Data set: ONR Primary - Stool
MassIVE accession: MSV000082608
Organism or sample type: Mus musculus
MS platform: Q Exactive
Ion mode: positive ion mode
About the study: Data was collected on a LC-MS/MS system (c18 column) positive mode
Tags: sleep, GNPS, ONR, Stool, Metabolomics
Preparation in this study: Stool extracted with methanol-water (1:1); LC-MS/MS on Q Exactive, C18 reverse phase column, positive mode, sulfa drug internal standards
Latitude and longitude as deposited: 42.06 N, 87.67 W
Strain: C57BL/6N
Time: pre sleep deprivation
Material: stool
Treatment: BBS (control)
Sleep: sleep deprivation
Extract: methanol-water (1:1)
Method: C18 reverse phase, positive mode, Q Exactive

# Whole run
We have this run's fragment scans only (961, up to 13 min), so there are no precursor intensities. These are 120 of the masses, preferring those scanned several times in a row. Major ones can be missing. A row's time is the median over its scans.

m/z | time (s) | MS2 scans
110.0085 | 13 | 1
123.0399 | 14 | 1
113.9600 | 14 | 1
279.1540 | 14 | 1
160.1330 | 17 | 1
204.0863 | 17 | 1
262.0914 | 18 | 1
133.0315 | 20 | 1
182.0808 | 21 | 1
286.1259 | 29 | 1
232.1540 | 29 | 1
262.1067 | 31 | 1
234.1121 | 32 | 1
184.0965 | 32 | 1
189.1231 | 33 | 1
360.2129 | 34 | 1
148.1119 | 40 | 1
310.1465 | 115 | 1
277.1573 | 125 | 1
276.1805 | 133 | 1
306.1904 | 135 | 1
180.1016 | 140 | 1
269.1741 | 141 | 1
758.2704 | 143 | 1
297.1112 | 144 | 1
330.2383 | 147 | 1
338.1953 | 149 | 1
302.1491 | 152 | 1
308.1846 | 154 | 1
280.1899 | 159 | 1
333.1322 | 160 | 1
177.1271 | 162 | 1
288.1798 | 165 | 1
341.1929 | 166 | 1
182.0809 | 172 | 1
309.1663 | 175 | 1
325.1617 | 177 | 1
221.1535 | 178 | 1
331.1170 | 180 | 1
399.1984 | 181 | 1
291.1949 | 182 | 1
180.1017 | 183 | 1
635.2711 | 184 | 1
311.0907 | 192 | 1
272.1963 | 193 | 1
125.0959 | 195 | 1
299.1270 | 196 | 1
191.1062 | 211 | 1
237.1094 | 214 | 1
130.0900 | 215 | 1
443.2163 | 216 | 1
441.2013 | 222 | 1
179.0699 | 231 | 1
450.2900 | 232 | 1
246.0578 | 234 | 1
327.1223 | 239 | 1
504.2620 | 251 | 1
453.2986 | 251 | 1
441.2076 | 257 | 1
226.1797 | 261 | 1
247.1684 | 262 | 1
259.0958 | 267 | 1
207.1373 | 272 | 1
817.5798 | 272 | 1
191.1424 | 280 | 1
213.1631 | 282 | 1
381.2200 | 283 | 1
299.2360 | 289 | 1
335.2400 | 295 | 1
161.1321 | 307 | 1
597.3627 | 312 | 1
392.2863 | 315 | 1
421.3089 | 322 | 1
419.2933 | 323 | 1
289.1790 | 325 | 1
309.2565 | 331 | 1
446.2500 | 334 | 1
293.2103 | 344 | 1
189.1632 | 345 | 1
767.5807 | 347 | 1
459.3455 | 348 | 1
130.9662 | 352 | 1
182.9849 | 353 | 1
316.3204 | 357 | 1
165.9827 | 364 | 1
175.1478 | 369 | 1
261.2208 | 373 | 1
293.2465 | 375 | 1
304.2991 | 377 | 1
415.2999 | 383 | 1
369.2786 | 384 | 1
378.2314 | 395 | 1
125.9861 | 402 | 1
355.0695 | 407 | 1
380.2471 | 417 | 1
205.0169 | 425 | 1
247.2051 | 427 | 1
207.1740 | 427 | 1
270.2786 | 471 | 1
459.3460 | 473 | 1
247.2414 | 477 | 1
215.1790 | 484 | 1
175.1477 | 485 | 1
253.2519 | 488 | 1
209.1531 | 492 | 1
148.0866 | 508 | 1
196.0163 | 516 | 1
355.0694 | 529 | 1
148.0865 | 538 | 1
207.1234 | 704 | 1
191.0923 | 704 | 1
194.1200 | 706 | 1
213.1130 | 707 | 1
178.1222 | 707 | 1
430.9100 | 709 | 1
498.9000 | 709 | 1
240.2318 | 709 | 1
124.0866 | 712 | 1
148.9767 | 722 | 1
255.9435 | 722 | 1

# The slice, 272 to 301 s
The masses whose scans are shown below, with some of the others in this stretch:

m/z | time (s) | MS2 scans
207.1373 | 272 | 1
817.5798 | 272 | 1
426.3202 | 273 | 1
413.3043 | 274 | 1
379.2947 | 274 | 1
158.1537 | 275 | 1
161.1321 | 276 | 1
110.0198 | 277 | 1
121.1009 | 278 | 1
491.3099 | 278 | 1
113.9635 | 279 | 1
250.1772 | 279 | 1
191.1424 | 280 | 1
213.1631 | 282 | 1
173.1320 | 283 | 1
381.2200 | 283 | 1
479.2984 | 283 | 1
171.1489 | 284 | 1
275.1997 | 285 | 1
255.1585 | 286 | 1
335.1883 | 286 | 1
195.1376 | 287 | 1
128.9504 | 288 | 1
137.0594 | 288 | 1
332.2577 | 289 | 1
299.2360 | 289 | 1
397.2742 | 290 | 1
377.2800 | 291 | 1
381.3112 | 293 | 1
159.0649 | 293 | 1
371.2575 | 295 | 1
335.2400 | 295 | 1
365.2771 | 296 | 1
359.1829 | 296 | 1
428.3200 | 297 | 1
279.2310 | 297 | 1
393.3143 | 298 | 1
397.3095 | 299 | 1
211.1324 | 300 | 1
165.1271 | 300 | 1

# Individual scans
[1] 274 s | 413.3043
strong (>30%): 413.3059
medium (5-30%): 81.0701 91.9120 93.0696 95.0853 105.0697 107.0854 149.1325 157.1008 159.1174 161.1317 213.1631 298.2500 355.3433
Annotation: Ion formula probably C27H41O3+. Likely class: Steroids and steroid derivatives.
Peaks: 81.0701 C6H9+; 93.0696 C7H9+; 95.0853 C7H11+; 105.0697 C8H9+; 107.0854 C8H11+; 149.1325 C11H17+; 157.1008 C12H13+; 159.1174 C12H15+; 161.1317 C12H17+; 213.1631 C16H21+; 413.3059 C27H41O3+ (precursor)

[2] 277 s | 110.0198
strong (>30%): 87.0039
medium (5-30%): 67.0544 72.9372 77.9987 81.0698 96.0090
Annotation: Unknown.

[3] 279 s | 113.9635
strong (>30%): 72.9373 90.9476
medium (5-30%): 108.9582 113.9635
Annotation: Likely iron adduct ion: FeC2H4NO+.

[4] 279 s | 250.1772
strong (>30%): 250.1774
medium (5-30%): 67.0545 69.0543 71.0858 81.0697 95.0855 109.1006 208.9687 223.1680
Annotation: C13H25NNaO2+; most likely C13H25NO2 as [M+Na]+. No structure assigned. Another ion of the same compound would help confirm this.
Peaks: 67.0545 C5H7+; 71.0858 C5H11+; 81.0697 C6H9+; 95.0855 C7H11+; 109.1006 C8H13+; 250.1774 C13H25NNaO2+ (precursor)

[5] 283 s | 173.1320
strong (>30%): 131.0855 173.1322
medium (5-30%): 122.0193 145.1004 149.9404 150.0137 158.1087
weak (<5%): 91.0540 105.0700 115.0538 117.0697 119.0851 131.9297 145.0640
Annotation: The ion is C13H17+.
Possible structures (probability): 4,6,7-trimethyl-1,2,3,4-tetrahydronaphthalen-1-ol, Cc1cc2c(cc1C)C(O)CCC2C as [M+H-H2O]+: 0.10; 2,2,4,7-tetramethyl-1,3-dihydroinden-1-ol, Cc1ccc(C)c2c1CC(C)(C)C2O as [M+H-H2O]+: 0.04; 1,1,6-Trimethyl-1,2-dihydronaphthalene, Cc1ccc2c(c1)C=CCC2(C)C as [M+H]+: 0.03; something else: 0.83
Peaks: 91.0540 C7H7+ loss of C6H10; 105.0700 C8H9+ loss of C5H8; 115.0538 C9H7+ loss of C4H10; 117.0697 C9H9+ loss of C4H8; 119.0851 C9H11+ loss of C4H6; 131.0855 C10H11+ loss of C3H6; 145.1004 C11H13+ loss of C2H4; 158.1087 C12H14+•; 173.1322 C13H17+ (precursor)

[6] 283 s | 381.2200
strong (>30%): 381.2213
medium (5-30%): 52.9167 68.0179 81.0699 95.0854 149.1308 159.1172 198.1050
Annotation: Ion formula probably C20H33N2O3S+.
Possible structures for C20H32N2O3S [M+H]+ (probability): CC(=O)NN=C(CSCC=C(C)CCC=C(C)CCC=C(C)C)C(=O)O: 0.22; CCCCOc1noc(C(=O)NC(C)C2CC3CCCC(C3)C2)c1SC: 0.03; something else: 0.75
Peaks: 81.0699 C6H9+; 95.0854 C7H11+; 159.1172 C12H15+; 381.2213 C20H33N2O3S+ (precursor)

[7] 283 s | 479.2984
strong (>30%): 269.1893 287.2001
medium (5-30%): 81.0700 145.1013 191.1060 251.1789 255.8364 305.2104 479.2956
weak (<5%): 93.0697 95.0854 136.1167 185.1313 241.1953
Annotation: C27H43O7+; most likely C27H42O7 as [M+H]+. No structure assigned. Likely class: Steroids and steroid derivatives.
Peaks: 81.0700 C6H9+; 93.0697 C7H9+; 95.0854 C7H11+; 145.1013 C11H13+; 185.1313 C14H17+; 191.1060 C12H15O2+; 241.1953 C18H25+; 251.1789 C19H23+; 269.1893 C19H25O+; 287.2001 C19H27O2+; 305.2104 C19H29O3+; 479.2956 C27H43O7+ (precursor)

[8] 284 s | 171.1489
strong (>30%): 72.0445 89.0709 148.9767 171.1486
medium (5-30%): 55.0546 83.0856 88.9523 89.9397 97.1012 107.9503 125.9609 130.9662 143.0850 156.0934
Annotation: Tentatively 3-Cyclohexyl-1,1-dimethylurea, CN(C)C(=O)NC1CCCCC1 (C9H18N2O, [M+H]+).
Possible structures for C9H18N2O [M+H]+ (probability): 3-Cyclohexyl-1,1-dimethylurea, CN(C)C(=O)NC1CCCCC1: 0.58; something else: 0.42
Peaks: 55.0546 C4H7+; 72.0445 C3H6NO+ loss of C6H13N; 83.0856 C6H11+ loss of C3H8N2O; 89.0709 C3H9N2O+ loss of C6H10; 97.1012 C7H13+ loss of C2H6N2O; 171.1486 C9H19N2O+ (precursor)

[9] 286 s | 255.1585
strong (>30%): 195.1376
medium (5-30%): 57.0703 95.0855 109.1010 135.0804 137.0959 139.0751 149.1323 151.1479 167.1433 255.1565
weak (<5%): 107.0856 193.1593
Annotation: C14H23O4+; most likely C14H22O4 as [M+H]+. No structure assigned.
Peaks: 57.0703 C4H9+; 95.0855 C7H11+; 107.0856 C8H11+; 109.1010 C8H13+; 135.0804 C9H11O+; 137.0959 C9H13O+; 139.0751 C8H11O2+; 149.1323 C11H17+; 151.1479 C11H19+; 167.1433 C11H19O+ loss of C3H4O3; 193.1593 C13H21O+ loss of CH2O3; 195.1376 C12H19O2+ loss of C2H4O2; 255.1565 C14H23O4+ (precursor)

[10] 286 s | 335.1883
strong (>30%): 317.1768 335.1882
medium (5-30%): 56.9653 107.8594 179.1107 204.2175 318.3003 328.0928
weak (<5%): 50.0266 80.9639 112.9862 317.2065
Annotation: Ion formula probably C19H28ClN2O+. A better scan would help confirm this.
Peaks: 317.1768 C19H26ClN2+ loss of H2O; 335.1882 C19H28ClN2O+ (precursor)

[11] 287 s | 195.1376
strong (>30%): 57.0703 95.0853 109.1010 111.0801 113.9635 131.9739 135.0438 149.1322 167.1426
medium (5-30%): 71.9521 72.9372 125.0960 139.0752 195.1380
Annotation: C12H19O2+; most likely C12H18O2 as [M+H]+. No structure assigned.
Peaks: 57.0703 C4H9+; 95.0853 C7H11+; 109.1010 C8H13+ loss of C4H6O2; 111.0801 C7H11O+ loss of C5H8O; 125.0960 C8H13O+ loss of C4H6O; 139.0752 C8H11O2+ loss of C4H8; 149.1322 C11H17+ loss of CH2O2; 167.1426 C11H19O+ loss of CO; 195.1380 C12H19O2+ (precursor)

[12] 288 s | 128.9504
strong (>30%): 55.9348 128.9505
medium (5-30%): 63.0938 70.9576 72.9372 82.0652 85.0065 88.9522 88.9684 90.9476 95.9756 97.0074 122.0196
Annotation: Likely inorganic or metal-containing ion.

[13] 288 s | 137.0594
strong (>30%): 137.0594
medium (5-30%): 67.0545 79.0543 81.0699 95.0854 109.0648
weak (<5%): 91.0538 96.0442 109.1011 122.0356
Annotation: The ion is C8H9O2+.
Peaks: 67.0545 C5H7+ loss of C3H2O2; 79.0543 C6H7+ loss of C2H2O2; 81.0699 C6H9+ loss of C2O2; 91.0538 C7H7+ loss of CH2O2; 109.0648 C7H9O+ loss of CO; 122.0356 C7H6O2+•; 137.0594 C8H9O2+ (precursor)

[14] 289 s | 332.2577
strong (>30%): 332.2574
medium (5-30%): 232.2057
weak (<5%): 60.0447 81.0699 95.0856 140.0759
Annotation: C21H34NO2+; most likely C21H33NO2 as [M+H]+. No structure assigned.
Possible structures for C21H33NO2 [M+H]+ (probability): CCCN1CCCC2CC3=C(CCCC3OC(=O)C3(C)CC3)CC21: 0.05; CC(C)(C)OC(=O)N1CCC(=CC#CC2CCCCC2)C(C)(C)C1: 0.03; CCCCCC#CCC1=CC2CCCC(C1)N2C(=O)OC(C)(C)C: 0.03; something else: 0.89
Peaks: 60.0447 C2H6NO+; 81.0699 C6H9+; 95.0856 C7H11+; 232.2057 C16H26N+; 332.2574 C21H34NO2+ (precursor)

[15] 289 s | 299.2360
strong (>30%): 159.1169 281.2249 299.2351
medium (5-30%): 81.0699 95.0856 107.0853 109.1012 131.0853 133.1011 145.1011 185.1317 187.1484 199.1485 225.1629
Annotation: The ion is C21H31O+. Likely class: Steroids and steroid derivatives.
Peaks: 81.0699 C6H9+; 95.0856 C7H11+; 107.0853 C8H11+; 109.1012 C8H13+; 131.0853 C10H11+; 133.1011 C10H13+; 145.1011 C11H13+; 159.1169 C12H15+; 185.1317 C14H17+; 187.1484 C14H19+; 199.1485 C15H19+; 225.1629 C17H21+ loss of C4H10O; 281.2249 C21H29+ loss of H2O; 299.2351 C21H31O+ (precursor)

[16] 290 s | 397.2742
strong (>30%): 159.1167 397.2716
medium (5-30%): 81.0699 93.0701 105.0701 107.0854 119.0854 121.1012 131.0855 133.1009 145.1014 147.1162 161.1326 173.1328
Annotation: Ion formula probably C26H37O3+.
Peaks: 81.0699 C6H9+; 93.0701 C7H9+; 105.0701 C8H9+; 107.0854 C8H11+; 119.0854 C9H11+; 121.1012 C9H13+; 131.0855 C10H11+; 133.1009 C10H13+; 145.1014 C11H13+; 147.1162 C11H15+; 159.1167 C12H15+; 161.1326 C12H17+; 173.1328 C13H17+; 397.2716 C26H37O3+ (precursor)

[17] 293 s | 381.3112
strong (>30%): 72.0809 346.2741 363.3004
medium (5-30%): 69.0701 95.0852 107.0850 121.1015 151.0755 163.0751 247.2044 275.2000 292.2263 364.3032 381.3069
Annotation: C22H41N2O3+; most likely C22H40N2O3 as [M+H]+. No structure assigned.
Peaks: 69.0701 C5H9+; 72.0809 C4H10N+; 95.0852 C7H11+; 107.0850 C8H11+; 121.1015 C9H13+; 151.0755 C9H11O2+; 163.0751 C10H11O2+; 247.2044 C17H27O+; 292.2263 C18H30NO2+ loss of C4H11NO; 346.2741 C22H36NO2+ loss of H2O + NH3; 363.3004 C22H39N2O2+ loss of H2O; 381.3069 C22H41N2O3+ (precursor)

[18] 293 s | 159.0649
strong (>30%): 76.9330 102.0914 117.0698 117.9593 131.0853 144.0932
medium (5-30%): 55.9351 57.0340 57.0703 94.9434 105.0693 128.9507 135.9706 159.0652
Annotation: Likely inorganic or metal-containing ion. A better scan would help confirm this.

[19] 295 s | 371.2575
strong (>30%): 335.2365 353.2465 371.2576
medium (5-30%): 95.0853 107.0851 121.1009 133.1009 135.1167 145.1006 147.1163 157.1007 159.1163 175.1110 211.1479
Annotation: The ion is C24H35O3+. Likely class: Steroids and steroid derivatives.
Peaks: 95.0853 C7H11+; 107.0851 C8H11+; 121.1009 C9H13+; 133.1009 C10H13+; 135.1167 C10H15+; 145.1006 C11H13+; 147.1163 C11H15+; 157.1007 C12H13+; 159.1163 C12H15+; 175.1110 C12H15O+; 211.1479 C16H19+; 335.2365 C24H31O+ loss of 2 H2O; 353.2465 C24H33O2+ loss of H2O; 371.2576 C24H35O3+ (precursor)

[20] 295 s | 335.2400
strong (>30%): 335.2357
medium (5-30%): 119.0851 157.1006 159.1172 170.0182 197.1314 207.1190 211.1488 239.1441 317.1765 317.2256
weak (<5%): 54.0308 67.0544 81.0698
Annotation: Low-mass fragments fit 159.1172 C12H15+, 119.0851 C9H11+, 81.0698 C6H9+, 67.0544 C5H7+.

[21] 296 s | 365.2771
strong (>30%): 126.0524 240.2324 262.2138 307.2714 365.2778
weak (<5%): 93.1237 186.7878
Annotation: [M+Na]+ of C19H38N2O3: Lauramidopropyl betaine, CCCCCCCCCCCC(=O)NCCC[N+](C)(C)CC(=O)[O-], or an isomer much like it. Likely class: Carboxylic acids and derivatives.
Peaks: 126.0524 C4H9NNaO2+; 240.2324 C15H30NO+; 262.2138 C15H29NNaO+; 307.2714 C17H36N2NaO+ loss of C2H2O2; 365.2778 C19H38N2NaO3+ (precursor)

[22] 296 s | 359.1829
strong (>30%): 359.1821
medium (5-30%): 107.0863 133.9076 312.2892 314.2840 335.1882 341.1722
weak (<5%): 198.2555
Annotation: Ion formula probably C19H28NaO5+. A better scan would help confirm this.

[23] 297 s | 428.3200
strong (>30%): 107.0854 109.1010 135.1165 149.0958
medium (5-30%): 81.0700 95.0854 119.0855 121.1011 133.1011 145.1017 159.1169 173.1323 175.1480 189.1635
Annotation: Formula candidates: C24H46NO3S+, score 0.13. Low-mass fragments fit 173.1323 C13H17+, 159.1169 C12H15+, 149.0958 C10H13O+, 135.1165 C10H15+, 133.1011 C10H13+, 121.1011 C9H13+, 119.0855 C9H11+, 109.1010 C8H13+, 107.0854 C8H11+, 95.0854 C7H11+, 81.0700 C6H9+.

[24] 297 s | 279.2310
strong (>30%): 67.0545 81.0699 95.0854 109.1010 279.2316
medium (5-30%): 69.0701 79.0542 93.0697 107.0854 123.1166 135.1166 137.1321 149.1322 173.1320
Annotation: The ion is C18H31O2+. Likely class: Fatty Acyls.
Peaks: 67.0545 C5H7+; 69.0701 C5H9+; 79.0542 C6H7+; 81.0699 C6H9+; 93.0697 C7H9+; 95.0854 C7H11+; 107.0854 C8H11+; 109.1010 C8H13+; 123.1166 C9H15+; 135.1166 C10H15+; 137.1321 C10H17+; 149.1322 C11H17+; 279.2316 C18H31O2+ (precursor)

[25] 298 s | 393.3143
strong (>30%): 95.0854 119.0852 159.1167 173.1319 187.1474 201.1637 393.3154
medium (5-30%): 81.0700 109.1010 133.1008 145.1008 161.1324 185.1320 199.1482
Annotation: The ion is C28H41O+.
Peaks: 81.0700 C6H9+; 95.0854 C7H11+; 109.1010 C8H13+; 119.0852 C9H11+; 133.1008 C10H13+; 145.1008 C11H13+; 159.1167 C12H15+; 161.1324 C12H17+; 173.1319 C13H17+; 185.1320 C14H17+; 187.1474 C14H19+; 199.1482 C15H19+; 201.1637 C15H21+; 393.3154 C28H41O+ (precursor)

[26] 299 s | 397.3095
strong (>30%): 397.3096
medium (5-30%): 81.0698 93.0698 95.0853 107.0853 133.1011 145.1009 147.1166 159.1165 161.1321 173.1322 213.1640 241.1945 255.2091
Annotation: The ion is C27H41O2+. Likely class: Steroids and steroid derivatives.
Possible structures (probability): 3beta,7alpha-Dihydroxy-5-cholestenoate, CC(CCCC(C)C1CCC2C3C(O)C=C4CC(O)CCC4(C)C3CCC12C)C(=O)O as [M+H-2H2O]+: 0.22; CC(CCCC(C)C1CCC2C3C=CC4=CC(O)CCC4(C)C3CCC12C)C(=O)O as [M+H-H2O]+: 0.04; 3beta,4beta-dihydroxycholest-5-en-26-oate, CC(CCCC(C)C1CCC2C3CC=C4C(O)C(O)CCC4(C)C3CCC12C)C(=O)O as [M+H-2H2O]+: 0.04; something else: 0.70
Peaks: 81.0698 C6H9+; 93.0698 C7H9+; 95.0853 C7H11+; 107.0853 C8H11+; 133.1011 C10H13+; 145.1009 C11H13+; 147.1166 C11H15+; 159.1165 C12H15+; 161.1321 C12H17+; 173.1322 C13H17+; 213.1640 C16H21+; 241.1945 C18H25+; 397.3096 C27H41O2+ (precursor)

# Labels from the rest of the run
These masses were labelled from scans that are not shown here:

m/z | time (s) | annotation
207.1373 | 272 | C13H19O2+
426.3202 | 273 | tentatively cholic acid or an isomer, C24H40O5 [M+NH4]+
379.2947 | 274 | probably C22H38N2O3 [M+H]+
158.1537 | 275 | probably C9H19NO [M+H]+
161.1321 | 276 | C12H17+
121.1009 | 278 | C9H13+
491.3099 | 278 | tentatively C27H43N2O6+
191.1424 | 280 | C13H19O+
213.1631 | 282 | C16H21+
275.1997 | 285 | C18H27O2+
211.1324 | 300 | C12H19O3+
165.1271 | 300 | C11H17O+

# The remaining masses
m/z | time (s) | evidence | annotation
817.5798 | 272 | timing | probably [2M+H]+ of the molecule that gives 426.3202 (tentatively cholic acid or an isomer)
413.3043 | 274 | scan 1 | tentatively C27H41O3+
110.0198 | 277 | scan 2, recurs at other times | unknown (perhaps background, or a peak's tail)
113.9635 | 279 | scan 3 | probably an iron adduct ion
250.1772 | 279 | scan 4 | probably C13H25NO2 [M+Na]+
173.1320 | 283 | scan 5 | C13H17+
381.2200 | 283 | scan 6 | tentatively C20H33N2O3S+
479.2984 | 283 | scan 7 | probably C27H42O7 [M+H]+
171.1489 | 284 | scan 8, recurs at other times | tentatively 3-Cyclohexyl-1,1-dimethylurea, C9H18N2O [M+H]+ (perhaps background, or a peak's tail)
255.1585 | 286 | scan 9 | probably C14H22O4 [M+H]+
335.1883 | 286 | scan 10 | tentatively C19H28ClN2O+
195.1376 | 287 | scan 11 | probably C12H18O2 [M+H]+
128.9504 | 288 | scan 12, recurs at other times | probably an inorganic or metal-containing ion (perhaps background, or a peak's tail)
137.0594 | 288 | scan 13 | C8H9O2+
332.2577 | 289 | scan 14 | probably C21H33NO2 [M+H]+
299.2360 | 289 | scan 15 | C21H31O+
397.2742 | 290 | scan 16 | tentatively C26H37O3+
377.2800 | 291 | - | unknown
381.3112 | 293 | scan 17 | probably C22H40N2O3 [M+H]+
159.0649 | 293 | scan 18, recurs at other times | probably an inorganic or metal-containing ion (perhaps background, or a peak's tail)
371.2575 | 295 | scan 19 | C24H35O3+
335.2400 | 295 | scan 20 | unknown
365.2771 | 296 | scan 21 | Lauramidopropyl betaine or an isomer, C19H38N2O3 [M+Na]+, usually a lab contaminant
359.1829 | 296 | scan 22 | tentatively C19H28NaO5+
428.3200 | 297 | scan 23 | unknown
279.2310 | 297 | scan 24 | C18H31O2+
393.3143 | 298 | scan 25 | C28H41O+
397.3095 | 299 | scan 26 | C27H41O2+

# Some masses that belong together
- At 273 s, 2 masses probably come from one molecule, tentatively cholic acid or an isomer (C24H40O5): 426.3202 [M+NH4]+ and 817.5798 [2M+H]+.